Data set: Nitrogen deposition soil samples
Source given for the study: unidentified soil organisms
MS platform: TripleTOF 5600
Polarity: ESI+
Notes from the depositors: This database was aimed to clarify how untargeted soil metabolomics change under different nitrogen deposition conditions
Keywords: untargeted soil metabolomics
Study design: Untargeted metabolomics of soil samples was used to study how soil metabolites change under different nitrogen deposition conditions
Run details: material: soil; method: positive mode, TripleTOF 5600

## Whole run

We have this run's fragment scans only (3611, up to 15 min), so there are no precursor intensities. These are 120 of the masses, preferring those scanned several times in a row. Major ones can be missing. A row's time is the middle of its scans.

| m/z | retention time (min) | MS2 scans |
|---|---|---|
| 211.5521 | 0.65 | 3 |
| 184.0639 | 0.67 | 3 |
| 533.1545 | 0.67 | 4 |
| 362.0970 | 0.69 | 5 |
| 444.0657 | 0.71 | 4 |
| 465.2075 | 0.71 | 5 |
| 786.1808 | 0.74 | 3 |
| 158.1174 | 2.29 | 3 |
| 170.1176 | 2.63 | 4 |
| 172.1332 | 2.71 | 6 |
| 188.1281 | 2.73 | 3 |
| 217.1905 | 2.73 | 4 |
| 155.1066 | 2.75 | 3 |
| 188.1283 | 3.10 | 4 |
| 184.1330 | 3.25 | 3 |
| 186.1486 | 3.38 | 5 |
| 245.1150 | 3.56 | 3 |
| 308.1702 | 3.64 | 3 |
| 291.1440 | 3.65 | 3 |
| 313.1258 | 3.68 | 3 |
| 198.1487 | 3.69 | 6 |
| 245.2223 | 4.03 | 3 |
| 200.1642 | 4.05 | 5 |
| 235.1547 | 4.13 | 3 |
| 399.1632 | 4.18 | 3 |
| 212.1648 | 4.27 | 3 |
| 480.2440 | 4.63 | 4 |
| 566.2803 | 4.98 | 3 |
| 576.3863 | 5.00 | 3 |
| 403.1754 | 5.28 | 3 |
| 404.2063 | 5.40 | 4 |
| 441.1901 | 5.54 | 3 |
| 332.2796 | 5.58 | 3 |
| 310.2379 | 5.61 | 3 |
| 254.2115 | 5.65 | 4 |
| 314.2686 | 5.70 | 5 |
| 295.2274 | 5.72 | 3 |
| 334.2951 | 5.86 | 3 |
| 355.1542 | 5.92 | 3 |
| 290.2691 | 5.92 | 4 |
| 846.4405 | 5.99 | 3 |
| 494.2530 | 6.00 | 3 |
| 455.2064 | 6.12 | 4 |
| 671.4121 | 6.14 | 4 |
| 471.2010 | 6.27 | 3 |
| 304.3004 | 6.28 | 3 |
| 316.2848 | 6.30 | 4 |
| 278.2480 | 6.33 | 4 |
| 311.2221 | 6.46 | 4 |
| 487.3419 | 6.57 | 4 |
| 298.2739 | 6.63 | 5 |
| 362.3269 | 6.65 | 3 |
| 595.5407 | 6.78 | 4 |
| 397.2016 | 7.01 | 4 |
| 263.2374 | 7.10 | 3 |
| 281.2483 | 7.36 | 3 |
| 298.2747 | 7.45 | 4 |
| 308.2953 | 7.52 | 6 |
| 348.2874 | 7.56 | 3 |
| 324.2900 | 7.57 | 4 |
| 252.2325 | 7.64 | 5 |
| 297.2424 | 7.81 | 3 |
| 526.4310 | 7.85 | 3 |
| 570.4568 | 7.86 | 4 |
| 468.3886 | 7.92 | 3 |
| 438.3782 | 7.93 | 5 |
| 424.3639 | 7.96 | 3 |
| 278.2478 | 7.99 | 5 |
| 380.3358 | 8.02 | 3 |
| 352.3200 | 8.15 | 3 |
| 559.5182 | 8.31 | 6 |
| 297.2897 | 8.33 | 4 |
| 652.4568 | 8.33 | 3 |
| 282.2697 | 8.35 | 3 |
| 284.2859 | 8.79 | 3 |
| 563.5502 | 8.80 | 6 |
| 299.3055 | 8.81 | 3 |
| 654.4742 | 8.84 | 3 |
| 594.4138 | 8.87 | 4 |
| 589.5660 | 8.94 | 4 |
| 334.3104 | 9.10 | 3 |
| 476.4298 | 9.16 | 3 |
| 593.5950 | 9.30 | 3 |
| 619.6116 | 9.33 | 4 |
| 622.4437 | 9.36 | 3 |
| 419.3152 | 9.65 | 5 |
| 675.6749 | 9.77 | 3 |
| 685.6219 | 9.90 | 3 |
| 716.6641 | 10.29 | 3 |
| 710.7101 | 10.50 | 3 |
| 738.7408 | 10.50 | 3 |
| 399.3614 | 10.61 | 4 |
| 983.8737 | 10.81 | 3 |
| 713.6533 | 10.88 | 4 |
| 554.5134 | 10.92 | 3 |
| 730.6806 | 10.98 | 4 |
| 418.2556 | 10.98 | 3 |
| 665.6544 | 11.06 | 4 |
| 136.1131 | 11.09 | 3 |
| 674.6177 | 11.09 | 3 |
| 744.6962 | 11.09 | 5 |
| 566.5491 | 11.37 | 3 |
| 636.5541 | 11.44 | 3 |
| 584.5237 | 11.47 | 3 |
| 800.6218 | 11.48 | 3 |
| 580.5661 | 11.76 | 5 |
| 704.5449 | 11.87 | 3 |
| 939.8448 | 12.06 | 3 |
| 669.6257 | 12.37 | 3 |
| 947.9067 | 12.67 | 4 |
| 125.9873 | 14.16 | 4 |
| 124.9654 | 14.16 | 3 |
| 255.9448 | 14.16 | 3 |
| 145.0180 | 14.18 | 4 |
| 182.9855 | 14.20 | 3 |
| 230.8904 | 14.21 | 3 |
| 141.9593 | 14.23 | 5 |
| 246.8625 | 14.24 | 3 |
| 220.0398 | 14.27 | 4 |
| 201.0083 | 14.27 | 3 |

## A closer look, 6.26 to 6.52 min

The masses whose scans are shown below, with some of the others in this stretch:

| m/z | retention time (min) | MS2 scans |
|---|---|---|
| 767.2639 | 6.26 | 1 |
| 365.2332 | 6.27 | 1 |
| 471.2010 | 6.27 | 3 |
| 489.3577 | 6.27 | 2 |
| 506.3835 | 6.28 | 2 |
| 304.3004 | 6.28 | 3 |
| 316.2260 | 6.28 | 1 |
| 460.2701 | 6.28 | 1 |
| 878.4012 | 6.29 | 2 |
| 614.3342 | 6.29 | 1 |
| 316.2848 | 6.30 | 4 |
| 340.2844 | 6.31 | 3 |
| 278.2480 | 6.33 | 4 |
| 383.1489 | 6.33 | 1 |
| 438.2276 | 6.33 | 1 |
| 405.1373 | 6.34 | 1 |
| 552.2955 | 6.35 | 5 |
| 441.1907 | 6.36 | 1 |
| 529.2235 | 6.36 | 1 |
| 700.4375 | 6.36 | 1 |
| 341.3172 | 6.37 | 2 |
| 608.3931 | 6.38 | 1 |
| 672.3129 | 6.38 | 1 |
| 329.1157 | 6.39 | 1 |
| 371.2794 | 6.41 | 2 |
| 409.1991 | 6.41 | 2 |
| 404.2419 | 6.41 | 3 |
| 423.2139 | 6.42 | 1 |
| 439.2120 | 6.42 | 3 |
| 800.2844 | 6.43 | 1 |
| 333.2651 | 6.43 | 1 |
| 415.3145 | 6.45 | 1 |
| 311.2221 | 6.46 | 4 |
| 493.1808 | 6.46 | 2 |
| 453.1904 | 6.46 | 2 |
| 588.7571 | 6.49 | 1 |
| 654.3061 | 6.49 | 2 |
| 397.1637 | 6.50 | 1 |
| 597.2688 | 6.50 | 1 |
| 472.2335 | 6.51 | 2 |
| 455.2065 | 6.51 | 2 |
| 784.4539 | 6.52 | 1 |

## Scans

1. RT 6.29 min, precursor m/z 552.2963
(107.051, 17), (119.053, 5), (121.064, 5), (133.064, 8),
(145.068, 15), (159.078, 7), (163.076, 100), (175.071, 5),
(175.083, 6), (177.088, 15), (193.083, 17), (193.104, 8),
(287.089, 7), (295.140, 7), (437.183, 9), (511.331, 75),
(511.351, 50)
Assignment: Tentative composition C32H42NO7+. This scan alone may not settle the call. Some main peaks are unassigned, so the spectrum may be mixed.

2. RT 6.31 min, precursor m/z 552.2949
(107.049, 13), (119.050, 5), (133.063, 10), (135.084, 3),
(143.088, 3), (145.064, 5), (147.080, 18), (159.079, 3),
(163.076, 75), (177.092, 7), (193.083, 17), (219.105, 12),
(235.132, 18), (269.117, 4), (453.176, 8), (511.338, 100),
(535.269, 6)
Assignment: Tentative composition C32H42NO7+. This scan alone may not settle the call.
Assigned peaks: 107.049 C7H7O+; 119.050 C8H7O+; 145.064 C10H9O+; 147.080 C10H11O+; 163.076 C10H11O2+; 177.092 C11H13O2+; 235.132 C14H19O3+; 269.117 C17H17O3+; 535.269 C32H39O7+ (NH3 lost)

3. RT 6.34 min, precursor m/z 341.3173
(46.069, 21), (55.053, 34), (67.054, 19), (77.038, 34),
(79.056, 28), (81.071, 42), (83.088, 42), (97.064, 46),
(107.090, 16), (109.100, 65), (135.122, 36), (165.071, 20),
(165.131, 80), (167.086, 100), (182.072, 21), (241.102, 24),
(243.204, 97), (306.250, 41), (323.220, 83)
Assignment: Tentative composition C20H41N2O2+. Another ion of the same compound would help confirm this.

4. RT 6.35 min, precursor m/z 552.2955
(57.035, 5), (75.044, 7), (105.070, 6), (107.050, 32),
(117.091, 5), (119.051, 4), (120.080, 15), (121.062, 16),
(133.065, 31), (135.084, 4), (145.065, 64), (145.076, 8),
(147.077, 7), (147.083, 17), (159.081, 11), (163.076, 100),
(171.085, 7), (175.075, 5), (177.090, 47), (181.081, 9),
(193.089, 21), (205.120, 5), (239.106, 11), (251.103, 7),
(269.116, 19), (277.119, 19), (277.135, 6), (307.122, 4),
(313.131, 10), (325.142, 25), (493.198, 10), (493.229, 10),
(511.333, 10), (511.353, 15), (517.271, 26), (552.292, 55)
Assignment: Tentative composition C32H42NO7+.
Assigned peaks: 57.035 C3H5O+; 75.044 C3H7O2+; 105.070 C8H9+; 107.050 C7H7O+; 117.091 C6H13O2+; 119.051 C8H7O+; 133.065 C9H9O+; 145.065 C10H9O+; 159.081 C11H11O+; 163.076 C10H11O2+; 175.075 C11H11O2+; 177.090 C11H13O2+; 239.106 C16H15O2+; 269.116 C17H17O3+; 325.142 C20H21O4+; 552.292 C32H42NO7+ precursor

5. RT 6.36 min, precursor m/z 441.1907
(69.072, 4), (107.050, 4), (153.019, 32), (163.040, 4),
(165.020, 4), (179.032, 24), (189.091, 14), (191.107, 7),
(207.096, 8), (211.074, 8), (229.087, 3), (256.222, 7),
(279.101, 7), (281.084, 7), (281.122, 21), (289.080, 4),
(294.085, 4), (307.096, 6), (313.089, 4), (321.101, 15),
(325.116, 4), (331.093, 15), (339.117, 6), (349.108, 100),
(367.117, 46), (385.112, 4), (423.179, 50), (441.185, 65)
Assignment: Precursor loses H2O to 423.179. Ranked ion formulas (unconfirmed): C26H25N4O3+, score 0.12.

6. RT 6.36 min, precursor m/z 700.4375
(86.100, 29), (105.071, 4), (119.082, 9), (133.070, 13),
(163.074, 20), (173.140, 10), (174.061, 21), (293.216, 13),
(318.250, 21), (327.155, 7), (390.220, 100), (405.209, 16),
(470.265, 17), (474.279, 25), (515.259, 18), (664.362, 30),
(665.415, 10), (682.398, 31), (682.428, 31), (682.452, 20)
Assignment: Ion C40H55FN7O3+; neutral C40H54FN7O3, RDBE 17; structure open.
Assigned peaks: 119.082 C4H11N2O2+; 173.140 C7H17N4O+; 293.216 C16H26FN4+; 318.250 C14H32N5O3+; 515.259 C29H32FN6O2+; 665.415 C40H53N6O3+ (H2FN lost); 682.428 C40H53FN7O2+ (H2O lost)

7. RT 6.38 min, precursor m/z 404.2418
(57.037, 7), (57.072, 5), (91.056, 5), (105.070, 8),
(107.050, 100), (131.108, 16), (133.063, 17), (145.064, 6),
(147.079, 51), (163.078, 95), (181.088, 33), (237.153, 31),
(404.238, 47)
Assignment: Composition C23H34NO5+; not identified further.
Assigned peaks: 91.056 C7H7+; 105.070 C8H9+; 107.050 C7H7O+; 131.108 C7H15O2+; 145.064 C10H9O+; 147.079 C10H11O+; 181.088 C10H13O3+

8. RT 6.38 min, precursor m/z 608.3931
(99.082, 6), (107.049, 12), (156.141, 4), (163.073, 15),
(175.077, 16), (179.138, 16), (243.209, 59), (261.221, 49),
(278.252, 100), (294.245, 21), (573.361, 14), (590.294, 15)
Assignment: Precursor loses H2O + NH3 to 573.361. Fragments with one fitting formula: 99.082 C6H11O+.

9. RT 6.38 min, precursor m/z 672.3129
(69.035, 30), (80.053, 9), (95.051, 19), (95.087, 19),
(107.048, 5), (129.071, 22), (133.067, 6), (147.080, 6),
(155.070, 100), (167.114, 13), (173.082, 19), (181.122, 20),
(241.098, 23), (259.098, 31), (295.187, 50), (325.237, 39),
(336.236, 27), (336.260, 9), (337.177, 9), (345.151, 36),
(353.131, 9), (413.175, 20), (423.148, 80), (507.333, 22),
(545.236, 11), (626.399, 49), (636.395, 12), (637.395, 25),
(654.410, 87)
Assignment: Fragments with one fitting formula: 129.071 C10H9+, 95.087 C7H11+, 95.051 C6H7O+, 69.035 C4H5O+.

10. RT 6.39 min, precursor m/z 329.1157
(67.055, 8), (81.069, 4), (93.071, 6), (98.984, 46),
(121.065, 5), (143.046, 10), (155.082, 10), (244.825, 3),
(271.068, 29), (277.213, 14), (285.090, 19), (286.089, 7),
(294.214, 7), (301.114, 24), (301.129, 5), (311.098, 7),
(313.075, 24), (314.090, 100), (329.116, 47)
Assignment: Fragments with one fitting formula: 93.071 C7H9+, 67.055 C5H7+.

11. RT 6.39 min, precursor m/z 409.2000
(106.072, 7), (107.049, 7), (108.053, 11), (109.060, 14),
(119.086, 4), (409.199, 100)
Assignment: Composition C23H30NaO5+; not identified further. Another ion of the same compound would help confirm this.

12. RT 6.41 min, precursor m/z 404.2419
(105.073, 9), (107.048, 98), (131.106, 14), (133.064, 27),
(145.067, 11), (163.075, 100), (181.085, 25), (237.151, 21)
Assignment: Composition C23H34NO5+; not identified further.
Assigned peaks: 107.048 C7H7O+; 131.106 C7H15O2+; 133.064 C9H9O+; 145.067 C10H9O+; 163.075 C10H11O2+; 181.085 C10H13O3+; 237.151 C14H21O3+

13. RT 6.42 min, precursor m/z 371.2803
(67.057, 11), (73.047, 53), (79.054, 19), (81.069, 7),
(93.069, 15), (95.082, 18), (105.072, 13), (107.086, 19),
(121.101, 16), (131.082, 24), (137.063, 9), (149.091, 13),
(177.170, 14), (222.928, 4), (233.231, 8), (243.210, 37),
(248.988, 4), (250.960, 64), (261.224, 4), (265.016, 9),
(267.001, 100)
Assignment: Tentative composition C21H39O5+. Another ion of the same compound would help confirm this. Some main peaks are unassigned, so the spectrum may be mixed.

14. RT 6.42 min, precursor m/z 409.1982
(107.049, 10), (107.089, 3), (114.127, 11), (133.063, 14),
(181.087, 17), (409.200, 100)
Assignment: Composition C23H30NaO5+; not identified further. Another ion of the same compound would help confirm this.
Assigned peaks: 107.049 C7H7O+; 133.063 C7H10NaO+; 181.087 C10H13O3+; 409.200 C23H30NaO5+ precursor

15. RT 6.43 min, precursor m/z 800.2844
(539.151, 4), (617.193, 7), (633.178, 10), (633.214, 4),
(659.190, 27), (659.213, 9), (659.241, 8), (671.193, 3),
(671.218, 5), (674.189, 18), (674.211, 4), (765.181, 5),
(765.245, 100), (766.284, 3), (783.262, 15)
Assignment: Precursor loses NH3 to 783.262, H2O + NH3 to 765.245.

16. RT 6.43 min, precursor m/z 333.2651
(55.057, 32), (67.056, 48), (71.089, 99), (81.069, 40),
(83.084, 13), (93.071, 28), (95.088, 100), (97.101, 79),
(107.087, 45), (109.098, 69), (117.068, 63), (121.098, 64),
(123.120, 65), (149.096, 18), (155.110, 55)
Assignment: Fragments with one fitting formula: 107.087 C8H11+, 97.101 C7H13+, 93.071 C7H9+, 67.056 C5H7+.

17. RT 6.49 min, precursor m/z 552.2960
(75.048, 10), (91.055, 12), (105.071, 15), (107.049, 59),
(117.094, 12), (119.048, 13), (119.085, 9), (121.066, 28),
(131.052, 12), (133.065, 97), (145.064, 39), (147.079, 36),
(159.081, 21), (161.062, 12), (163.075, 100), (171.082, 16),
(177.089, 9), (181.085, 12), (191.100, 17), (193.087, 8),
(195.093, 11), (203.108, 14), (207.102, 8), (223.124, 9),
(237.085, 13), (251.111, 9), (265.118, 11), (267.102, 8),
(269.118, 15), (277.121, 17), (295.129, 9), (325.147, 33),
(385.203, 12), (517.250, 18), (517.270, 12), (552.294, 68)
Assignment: Tentative composition C32H42NO7+.
Assigned peaks: 91.055 C7H7+; 105.071 C8H9+; 107.049 C7H7O+; 119.048 C8H7O+; 119.085 C9H11+; 121.066 C8H9O+; 133.065 C9H9O+; 145.064 C10H9O+; 159.081 C11H11O+; 161.062 C10H9O2+; 163.075 C10H11O2+; 171.082 C12H11O+; 181.085 C10H13O3+; 193.087 C11H13O3+; 203.108 C13H15O2+; 207.102 C12H15O3+; 251.111 C10H19O7+; 267.102 C17H15O3+; 269.118 C17H17O3+; 277.121 C19H17O2+; 325.147 C20H21O4+; 385.203 C23H29O5+; 552.294 C32H42NO7+ precursor

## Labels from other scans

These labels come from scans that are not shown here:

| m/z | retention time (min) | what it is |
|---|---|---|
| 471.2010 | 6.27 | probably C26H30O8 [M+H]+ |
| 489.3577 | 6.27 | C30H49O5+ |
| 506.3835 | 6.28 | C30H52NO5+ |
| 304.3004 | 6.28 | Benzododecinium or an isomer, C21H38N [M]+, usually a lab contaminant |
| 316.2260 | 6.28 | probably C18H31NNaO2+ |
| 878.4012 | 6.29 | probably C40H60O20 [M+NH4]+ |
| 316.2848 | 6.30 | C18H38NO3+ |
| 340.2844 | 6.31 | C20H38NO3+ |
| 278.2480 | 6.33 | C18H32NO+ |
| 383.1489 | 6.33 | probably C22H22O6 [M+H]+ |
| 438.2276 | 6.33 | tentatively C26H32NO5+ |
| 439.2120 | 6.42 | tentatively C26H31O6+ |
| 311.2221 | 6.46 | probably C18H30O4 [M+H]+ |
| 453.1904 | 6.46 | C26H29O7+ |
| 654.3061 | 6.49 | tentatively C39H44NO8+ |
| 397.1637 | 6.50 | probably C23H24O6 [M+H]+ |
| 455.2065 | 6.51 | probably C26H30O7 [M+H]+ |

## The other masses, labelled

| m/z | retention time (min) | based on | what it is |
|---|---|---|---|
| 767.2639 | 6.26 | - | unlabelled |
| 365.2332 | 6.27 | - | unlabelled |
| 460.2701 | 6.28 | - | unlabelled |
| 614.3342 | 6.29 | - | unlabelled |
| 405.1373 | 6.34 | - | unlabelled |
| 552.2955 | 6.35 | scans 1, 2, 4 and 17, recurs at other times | tentatively C32H42NO7+ (the spectrum may be mixed) (perhaps background, or a peak's tail) |
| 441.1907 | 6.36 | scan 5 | unlabelled |
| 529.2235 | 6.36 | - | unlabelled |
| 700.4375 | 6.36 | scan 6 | C40H55FN7O3+ |
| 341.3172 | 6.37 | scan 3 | tentatively C20H41N2O2+ |
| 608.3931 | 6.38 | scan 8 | unlabelled |
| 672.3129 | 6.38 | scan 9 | unlabelled |
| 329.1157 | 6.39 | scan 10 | unlabelled |
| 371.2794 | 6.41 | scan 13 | tentatively C21H39O5+ (the spectrum may be mixed) |
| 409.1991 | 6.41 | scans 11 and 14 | probably C23H30NaO5+ |
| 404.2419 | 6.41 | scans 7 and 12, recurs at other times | C23H34NO5+ (perhaps background, or a peak's tail) |
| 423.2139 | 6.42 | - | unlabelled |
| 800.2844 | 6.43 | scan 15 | unlabelled |
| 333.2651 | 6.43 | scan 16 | unlabelled |
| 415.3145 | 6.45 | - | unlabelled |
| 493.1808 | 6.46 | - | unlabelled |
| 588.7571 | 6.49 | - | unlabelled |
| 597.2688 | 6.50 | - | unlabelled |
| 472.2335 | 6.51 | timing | probably [M+NH4]+ of the molecule that gives 455.2065 (C26H30O7) |
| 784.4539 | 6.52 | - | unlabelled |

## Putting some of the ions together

- At 6.51 min, 2 masses probably come from one molecule, C26H30O7: 455.2065 [M+H]+ and 472.2335 [M+NH4]+.